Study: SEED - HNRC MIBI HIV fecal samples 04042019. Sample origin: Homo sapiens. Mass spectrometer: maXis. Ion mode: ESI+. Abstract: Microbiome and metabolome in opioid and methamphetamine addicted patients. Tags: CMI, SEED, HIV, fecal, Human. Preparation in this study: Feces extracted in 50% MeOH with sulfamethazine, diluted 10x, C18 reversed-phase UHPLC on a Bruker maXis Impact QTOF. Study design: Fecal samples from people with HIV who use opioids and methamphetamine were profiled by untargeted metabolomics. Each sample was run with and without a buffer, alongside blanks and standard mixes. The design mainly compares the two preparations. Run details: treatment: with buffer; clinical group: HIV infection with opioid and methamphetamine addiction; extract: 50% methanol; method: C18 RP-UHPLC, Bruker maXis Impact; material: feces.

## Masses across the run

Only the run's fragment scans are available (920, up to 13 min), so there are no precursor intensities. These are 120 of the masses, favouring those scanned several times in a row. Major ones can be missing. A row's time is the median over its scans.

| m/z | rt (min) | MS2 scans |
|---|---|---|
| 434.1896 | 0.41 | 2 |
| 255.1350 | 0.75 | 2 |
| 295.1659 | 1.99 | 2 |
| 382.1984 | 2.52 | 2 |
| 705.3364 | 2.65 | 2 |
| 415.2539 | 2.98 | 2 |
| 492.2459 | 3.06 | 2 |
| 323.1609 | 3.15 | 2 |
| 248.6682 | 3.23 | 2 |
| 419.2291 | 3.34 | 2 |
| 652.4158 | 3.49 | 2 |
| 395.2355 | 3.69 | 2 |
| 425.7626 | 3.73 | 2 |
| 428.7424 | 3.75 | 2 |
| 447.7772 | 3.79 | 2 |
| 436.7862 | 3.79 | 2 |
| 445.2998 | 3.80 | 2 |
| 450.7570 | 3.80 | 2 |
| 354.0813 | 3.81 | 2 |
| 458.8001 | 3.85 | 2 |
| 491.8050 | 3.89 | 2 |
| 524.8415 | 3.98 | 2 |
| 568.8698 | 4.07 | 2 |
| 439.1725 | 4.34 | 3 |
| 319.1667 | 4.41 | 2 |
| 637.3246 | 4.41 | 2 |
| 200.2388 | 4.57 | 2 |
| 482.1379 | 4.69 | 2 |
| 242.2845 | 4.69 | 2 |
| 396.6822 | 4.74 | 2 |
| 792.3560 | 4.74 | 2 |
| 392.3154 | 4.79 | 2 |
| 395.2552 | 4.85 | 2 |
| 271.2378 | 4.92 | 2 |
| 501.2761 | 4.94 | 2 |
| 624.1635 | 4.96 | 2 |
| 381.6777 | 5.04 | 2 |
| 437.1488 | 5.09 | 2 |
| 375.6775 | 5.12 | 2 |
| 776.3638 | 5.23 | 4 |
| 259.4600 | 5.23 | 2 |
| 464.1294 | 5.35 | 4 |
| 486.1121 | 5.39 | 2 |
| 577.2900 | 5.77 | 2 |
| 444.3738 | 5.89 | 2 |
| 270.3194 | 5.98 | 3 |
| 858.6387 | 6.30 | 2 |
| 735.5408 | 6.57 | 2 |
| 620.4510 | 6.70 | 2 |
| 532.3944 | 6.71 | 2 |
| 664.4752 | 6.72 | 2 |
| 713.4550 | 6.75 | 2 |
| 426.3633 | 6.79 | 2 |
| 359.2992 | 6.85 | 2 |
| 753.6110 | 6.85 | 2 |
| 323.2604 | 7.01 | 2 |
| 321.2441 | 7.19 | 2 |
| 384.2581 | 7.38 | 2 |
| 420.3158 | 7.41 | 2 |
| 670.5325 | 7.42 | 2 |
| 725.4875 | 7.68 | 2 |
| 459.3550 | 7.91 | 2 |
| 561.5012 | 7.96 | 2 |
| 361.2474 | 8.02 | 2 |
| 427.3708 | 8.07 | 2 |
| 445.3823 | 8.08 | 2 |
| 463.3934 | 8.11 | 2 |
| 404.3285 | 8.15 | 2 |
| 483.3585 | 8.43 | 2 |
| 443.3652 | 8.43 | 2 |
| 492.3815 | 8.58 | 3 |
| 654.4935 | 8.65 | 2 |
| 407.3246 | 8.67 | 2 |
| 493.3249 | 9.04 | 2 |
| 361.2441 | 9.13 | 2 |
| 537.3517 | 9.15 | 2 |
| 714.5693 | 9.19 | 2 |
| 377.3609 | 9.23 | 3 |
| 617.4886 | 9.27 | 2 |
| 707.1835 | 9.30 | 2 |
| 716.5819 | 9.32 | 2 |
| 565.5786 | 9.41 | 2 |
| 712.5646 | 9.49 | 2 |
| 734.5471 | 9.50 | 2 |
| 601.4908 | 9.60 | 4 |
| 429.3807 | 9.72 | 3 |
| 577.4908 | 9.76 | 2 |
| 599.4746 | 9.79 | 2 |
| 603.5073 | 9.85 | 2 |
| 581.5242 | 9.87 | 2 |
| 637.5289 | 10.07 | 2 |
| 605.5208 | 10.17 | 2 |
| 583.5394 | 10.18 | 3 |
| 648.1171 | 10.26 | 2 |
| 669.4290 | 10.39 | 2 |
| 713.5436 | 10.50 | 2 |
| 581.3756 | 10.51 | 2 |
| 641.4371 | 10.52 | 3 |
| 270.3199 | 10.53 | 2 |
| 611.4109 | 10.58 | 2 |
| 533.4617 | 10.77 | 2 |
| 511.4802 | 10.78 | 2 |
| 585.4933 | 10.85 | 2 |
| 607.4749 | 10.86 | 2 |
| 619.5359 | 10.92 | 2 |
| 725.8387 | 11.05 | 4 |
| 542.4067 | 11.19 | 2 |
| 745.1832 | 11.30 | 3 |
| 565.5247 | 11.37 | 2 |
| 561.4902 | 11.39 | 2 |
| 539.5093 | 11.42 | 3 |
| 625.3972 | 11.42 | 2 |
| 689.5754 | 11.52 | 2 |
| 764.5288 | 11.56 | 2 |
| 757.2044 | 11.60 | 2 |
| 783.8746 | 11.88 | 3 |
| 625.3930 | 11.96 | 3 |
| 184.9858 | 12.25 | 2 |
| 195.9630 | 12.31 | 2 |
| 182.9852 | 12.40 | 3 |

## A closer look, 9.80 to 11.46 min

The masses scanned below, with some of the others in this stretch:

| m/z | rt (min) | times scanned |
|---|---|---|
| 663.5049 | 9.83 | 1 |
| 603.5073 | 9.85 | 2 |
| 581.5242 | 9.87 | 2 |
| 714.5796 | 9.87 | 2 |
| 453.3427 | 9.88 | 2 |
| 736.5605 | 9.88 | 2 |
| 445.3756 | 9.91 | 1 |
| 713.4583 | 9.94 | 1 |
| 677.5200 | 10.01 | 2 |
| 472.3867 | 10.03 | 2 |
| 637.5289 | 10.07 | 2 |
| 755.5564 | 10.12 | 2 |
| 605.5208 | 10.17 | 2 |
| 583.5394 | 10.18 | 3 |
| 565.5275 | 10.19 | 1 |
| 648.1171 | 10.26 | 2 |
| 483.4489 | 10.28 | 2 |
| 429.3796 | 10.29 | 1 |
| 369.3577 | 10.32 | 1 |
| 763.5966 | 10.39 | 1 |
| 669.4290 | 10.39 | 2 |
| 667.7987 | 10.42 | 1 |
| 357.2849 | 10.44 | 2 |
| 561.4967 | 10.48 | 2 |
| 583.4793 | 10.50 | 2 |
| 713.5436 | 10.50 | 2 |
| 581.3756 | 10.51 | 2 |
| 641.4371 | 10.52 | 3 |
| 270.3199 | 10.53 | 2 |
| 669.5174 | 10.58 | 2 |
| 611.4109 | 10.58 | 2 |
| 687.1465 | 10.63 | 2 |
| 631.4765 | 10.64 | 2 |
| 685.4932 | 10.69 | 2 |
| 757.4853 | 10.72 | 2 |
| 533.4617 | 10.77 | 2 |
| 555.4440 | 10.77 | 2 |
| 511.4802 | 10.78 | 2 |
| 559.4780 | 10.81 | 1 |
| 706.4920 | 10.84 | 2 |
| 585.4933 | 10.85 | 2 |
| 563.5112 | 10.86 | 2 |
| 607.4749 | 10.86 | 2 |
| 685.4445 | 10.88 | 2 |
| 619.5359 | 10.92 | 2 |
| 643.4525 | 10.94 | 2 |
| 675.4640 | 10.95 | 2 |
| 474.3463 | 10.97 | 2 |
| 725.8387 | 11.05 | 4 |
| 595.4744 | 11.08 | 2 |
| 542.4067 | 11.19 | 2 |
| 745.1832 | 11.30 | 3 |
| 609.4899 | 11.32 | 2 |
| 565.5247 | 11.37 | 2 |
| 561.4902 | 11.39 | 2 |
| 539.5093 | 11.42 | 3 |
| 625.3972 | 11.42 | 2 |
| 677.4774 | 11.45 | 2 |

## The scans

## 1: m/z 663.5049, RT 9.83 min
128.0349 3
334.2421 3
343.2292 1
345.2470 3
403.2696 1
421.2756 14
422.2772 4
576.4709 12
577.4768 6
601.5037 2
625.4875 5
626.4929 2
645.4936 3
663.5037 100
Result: Mass differences fit H2O to 645.4936. By mass alone: 128.0349 C5H6NO3+.

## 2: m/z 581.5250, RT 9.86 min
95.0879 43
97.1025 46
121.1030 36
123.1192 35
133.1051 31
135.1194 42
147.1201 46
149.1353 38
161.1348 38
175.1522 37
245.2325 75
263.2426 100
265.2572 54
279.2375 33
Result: By mass alone: 97.1025 C7H13+.

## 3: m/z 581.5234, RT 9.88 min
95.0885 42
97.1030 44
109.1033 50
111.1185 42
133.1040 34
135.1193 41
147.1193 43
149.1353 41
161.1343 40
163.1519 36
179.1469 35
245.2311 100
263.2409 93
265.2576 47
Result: Not annotated.

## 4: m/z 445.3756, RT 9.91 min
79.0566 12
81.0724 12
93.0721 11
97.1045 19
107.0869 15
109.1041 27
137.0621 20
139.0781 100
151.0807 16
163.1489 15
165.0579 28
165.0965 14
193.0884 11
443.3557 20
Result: By mass alone: 163.1489 C12H19+, 107.0869 C8H11+.

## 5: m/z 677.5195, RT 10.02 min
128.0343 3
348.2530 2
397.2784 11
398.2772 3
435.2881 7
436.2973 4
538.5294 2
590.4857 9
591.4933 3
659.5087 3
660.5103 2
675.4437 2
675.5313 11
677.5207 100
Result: Mass differences fit H2O to 659.5087. By mass alone: 128.0343 C5H6NO3+.

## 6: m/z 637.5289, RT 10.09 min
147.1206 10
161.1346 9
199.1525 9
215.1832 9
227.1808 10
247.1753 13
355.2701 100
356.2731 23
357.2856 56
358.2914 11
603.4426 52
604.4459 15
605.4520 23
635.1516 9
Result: Unassigned.

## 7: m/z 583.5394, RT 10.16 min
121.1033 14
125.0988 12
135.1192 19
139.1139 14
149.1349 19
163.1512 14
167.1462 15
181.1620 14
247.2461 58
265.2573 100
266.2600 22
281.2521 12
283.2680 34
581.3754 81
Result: No confident match or formula.

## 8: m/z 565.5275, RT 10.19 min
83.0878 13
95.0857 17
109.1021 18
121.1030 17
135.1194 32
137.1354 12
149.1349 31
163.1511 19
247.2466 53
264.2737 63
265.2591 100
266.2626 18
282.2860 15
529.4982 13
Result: By mass alone: 109.1021 C8H13+, 95.0857 C7H11+.

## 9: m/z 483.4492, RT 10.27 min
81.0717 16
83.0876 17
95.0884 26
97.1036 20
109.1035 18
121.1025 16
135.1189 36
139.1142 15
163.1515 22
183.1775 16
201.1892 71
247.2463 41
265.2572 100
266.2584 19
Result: By mass alone: 121.1025 C9H13+.

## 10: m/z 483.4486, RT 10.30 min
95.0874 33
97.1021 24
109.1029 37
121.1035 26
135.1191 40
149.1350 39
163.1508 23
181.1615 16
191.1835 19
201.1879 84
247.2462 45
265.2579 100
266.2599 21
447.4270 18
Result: Mass differences fit 2 H2O to 447.4270. By mass alone: 97.1021 C7H13+.

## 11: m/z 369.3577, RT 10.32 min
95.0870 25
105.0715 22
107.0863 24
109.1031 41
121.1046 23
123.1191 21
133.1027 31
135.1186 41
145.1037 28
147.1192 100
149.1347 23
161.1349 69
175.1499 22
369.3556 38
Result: By mass alone: 133.1027 C10H13+, 107.0863 C8H11+, 95.0870 C7H11+.

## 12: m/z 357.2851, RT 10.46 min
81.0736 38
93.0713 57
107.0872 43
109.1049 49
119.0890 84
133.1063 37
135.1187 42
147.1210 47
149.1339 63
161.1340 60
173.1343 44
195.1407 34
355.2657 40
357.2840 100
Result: Tentative composition C18H37N4O3+. The call may need more than this one scan. Some main peaks are unassigned, so the spectrum may be mixed.

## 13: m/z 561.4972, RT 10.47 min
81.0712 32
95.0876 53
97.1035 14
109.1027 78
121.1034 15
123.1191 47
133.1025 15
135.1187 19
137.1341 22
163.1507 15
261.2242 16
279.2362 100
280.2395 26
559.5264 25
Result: By mass alone: 137.1341 C10H17+, 133.1025 C10H13+, 109.1027 C8H13+, 81.0712 C6H9+.

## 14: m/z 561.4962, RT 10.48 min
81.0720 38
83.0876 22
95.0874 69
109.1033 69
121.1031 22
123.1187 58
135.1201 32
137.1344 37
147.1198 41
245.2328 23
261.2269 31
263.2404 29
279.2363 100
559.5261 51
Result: Unknown.

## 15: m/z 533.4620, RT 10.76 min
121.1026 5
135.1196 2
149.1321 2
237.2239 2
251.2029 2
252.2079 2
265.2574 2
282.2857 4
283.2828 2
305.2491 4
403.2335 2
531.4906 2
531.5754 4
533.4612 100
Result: Tentative composition C34H61O4+. A better scan would help confirm this.

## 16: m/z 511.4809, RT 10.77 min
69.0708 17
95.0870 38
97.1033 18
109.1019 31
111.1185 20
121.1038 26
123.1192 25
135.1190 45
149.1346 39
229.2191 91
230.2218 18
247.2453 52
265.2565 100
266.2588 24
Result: By mass alone: 109.1019 C8H13+, 95.0870 C7H11+, 69.0708 C5H9+.

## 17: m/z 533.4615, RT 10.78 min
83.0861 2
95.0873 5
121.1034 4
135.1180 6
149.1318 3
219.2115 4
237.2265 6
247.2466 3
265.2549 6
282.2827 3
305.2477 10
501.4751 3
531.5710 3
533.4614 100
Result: Tentative composition C34H61O4+. A better scan would help confirm this.

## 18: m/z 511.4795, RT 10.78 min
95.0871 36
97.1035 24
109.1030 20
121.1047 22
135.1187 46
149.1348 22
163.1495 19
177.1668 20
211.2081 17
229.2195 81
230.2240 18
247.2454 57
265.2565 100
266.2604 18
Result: By mass alone: 163.1495 C12H19+, 95.0871 C7H11+.

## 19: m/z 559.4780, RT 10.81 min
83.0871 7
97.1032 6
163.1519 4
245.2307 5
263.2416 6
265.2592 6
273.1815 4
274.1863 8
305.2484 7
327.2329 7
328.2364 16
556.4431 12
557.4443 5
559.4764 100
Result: Not annotated.

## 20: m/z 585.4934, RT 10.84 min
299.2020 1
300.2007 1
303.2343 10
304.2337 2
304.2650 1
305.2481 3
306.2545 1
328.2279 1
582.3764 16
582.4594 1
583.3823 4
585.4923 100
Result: Tentative composition C38H65O4+. This ion alone may not settle the call.

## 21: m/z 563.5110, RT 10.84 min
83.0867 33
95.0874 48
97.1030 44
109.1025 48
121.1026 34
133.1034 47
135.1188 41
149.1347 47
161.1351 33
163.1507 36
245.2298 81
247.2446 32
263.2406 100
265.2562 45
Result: By mass alone: 121.1026 C9H13+, 109.1025 C8H13+, 83.0867 C6H11+.

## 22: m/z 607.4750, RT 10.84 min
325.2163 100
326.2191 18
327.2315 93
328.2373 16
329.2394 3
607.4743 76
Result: C38H64NaO4+; most likely C38H64O4 as [M+Na]+. No structure assigned. Confidence 0.90.
Candidates for C38H64O4 [M+Na]+, with the chance of each: CCCCCC=CCC=CCC=CCC=CCCCC(=O)OC(CC=CCCCCCCCC(=O)O)CCCCCC, p=23%; CCC=CCC=CCC=CCC=CCC=CCCCC(=O)OC(CCCCCCCCC)CCCCCCCC(=O)O, p=8%; CCC=CCC=CCC=CCC=CCC=CCCCC(=O)OC(CCCCCCCC)CCCCCCCCC(=O)O, p=5%; CCC=CCC=CCC=CCC=CCC=CCCCC(=O)OC(CCCCCCC)CCCCCCCCCC(=O)O, p=4%; CCCCCC=CCC=CCC=CCC=CCCCC(=O)OC(C=CCCCCCCCC)CCCCCCC(=O)O (in silico), p=3%; other, p=57%

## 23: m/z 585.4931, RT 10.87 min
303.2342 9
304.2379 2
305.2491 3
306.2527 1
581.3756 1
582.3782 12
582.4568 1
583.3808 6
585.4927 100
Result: Elutes with scan 22, and together they fit one molecule, C38H64O4, as [M+Na]+ there and [M+H]+ here. That would make the ion C38H65O4+.

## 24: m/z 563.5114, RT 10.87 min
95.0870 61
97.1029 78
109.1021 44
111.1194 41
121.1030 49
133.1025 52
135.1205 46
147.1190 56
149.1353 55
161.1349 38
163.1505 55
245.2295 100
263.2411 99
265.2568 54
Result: By mass alone: 133.1025 C10H13+, 109.1021 C8H13+, 95.0870 C7H11+.

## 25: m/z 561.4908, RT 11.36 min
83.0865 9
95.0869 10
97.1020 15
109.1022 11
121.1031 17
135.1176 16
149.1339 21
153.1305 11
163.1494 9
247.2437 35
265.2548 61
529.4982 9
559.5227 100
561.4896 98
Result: By mass alone: 163.1494 C12H19+, 149.1339 C11H17+, 135.1176 C10H15+, 109.1022 C8H13+, 97.1020 C7H13+, 95.0869 C7H11+, 83.0865 C6H11+.

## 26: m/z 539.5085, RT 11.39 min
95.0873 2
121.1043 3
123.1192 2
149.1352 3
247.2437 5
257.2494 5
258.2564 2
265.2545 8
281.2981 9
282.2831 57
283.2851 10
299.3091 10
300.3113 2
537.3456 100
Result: Tentative composition C34H67O4+. The call may need more than this one scan. Some main peaks are unassigned, so the spectrum may be mixed.

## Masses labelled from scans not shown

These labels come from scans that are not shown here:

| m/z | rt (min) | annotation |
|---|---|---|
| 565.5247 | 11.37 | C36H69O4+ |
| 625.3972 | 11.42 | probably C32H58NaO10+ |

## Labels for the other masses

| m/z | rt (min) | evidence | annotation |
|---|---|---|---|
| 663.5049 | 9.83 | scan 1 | not assigned |
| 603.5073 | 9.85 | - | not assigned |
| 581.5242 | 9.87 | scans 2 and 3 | not assigned |
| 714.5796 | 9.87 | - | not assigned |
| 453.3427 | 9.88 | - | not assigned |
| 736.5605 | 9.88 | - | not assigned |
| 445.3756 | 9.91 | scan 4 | not assigned |
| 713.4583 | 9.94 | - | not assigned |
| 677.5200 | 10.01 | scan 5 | not assigned |
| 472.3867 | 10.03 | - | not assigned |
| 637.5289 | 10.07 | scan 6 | not assigned |
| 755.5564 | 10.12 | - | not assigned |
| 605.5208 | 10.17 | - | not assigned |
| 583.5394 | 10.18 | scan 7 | not assigned |
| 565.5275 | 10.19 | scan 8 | not assigned |
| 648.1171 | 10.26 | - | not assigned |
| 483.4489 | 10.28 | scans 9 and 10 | not assigned |
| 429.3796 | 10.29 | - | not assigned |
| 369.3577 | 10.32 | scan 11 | not assigned |
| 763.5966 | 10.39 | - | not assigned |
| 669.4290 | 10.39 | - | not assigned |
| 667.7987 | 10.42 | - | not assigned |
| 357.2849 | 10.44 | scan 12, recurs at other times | tentatively C18H37N4O3+ (the spectrum may be mixed) (perhaps background, or a peak's tail) |
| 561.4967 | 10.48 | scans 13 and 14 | not assigned |
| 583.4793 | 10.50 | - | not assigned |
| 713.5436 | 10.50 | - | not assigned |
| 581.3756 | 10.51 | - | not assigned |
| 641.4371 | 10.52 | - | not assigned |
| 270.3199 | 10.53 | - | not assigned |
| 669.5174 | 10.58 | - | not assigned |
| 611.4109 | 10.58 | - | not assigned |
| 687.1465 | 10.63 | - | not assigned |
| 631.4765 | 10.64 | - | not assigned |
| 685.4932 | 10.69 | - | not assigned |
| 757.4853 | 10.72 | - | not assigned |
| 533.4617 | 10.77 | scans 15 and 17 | tentatively C34H61O4+ |
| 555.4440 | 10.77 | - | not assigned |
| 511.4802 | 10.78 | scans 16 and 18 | not assigned |
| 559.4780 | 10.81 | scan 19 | not assigned |
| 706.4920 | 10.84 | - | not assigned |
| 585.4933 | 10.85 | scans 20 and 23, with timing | probably [M+H]+ of the molecule that gives 607.4749 (C38H64O4) |
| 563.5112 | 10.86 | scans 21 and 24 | not assigned |
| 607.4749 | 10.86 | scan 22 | probably C38H64O4 [M+Na]+ |
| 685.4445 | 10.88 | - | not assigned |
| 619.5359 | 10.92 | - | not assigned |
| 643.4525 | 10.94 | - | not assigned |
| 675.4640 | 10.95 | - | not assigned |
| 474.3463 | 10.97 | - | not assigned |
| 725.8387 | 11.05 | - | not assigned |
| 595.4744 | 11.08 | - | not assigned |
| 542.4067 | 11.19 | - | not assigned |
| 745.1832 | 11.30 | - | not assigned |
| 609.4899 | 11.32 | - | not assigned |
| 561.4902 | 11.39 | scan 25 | not assigned |
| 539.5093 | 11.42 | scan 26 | tentatively C34H67O4+ (the spectrum may be mixed) |
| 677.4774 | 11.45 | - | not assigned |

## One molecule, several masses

- At 10.86 min, 2 masses probably come from one molecule, C38H64O4: 607.4749 [M+Na]+ and 585.4933 [M+H]+.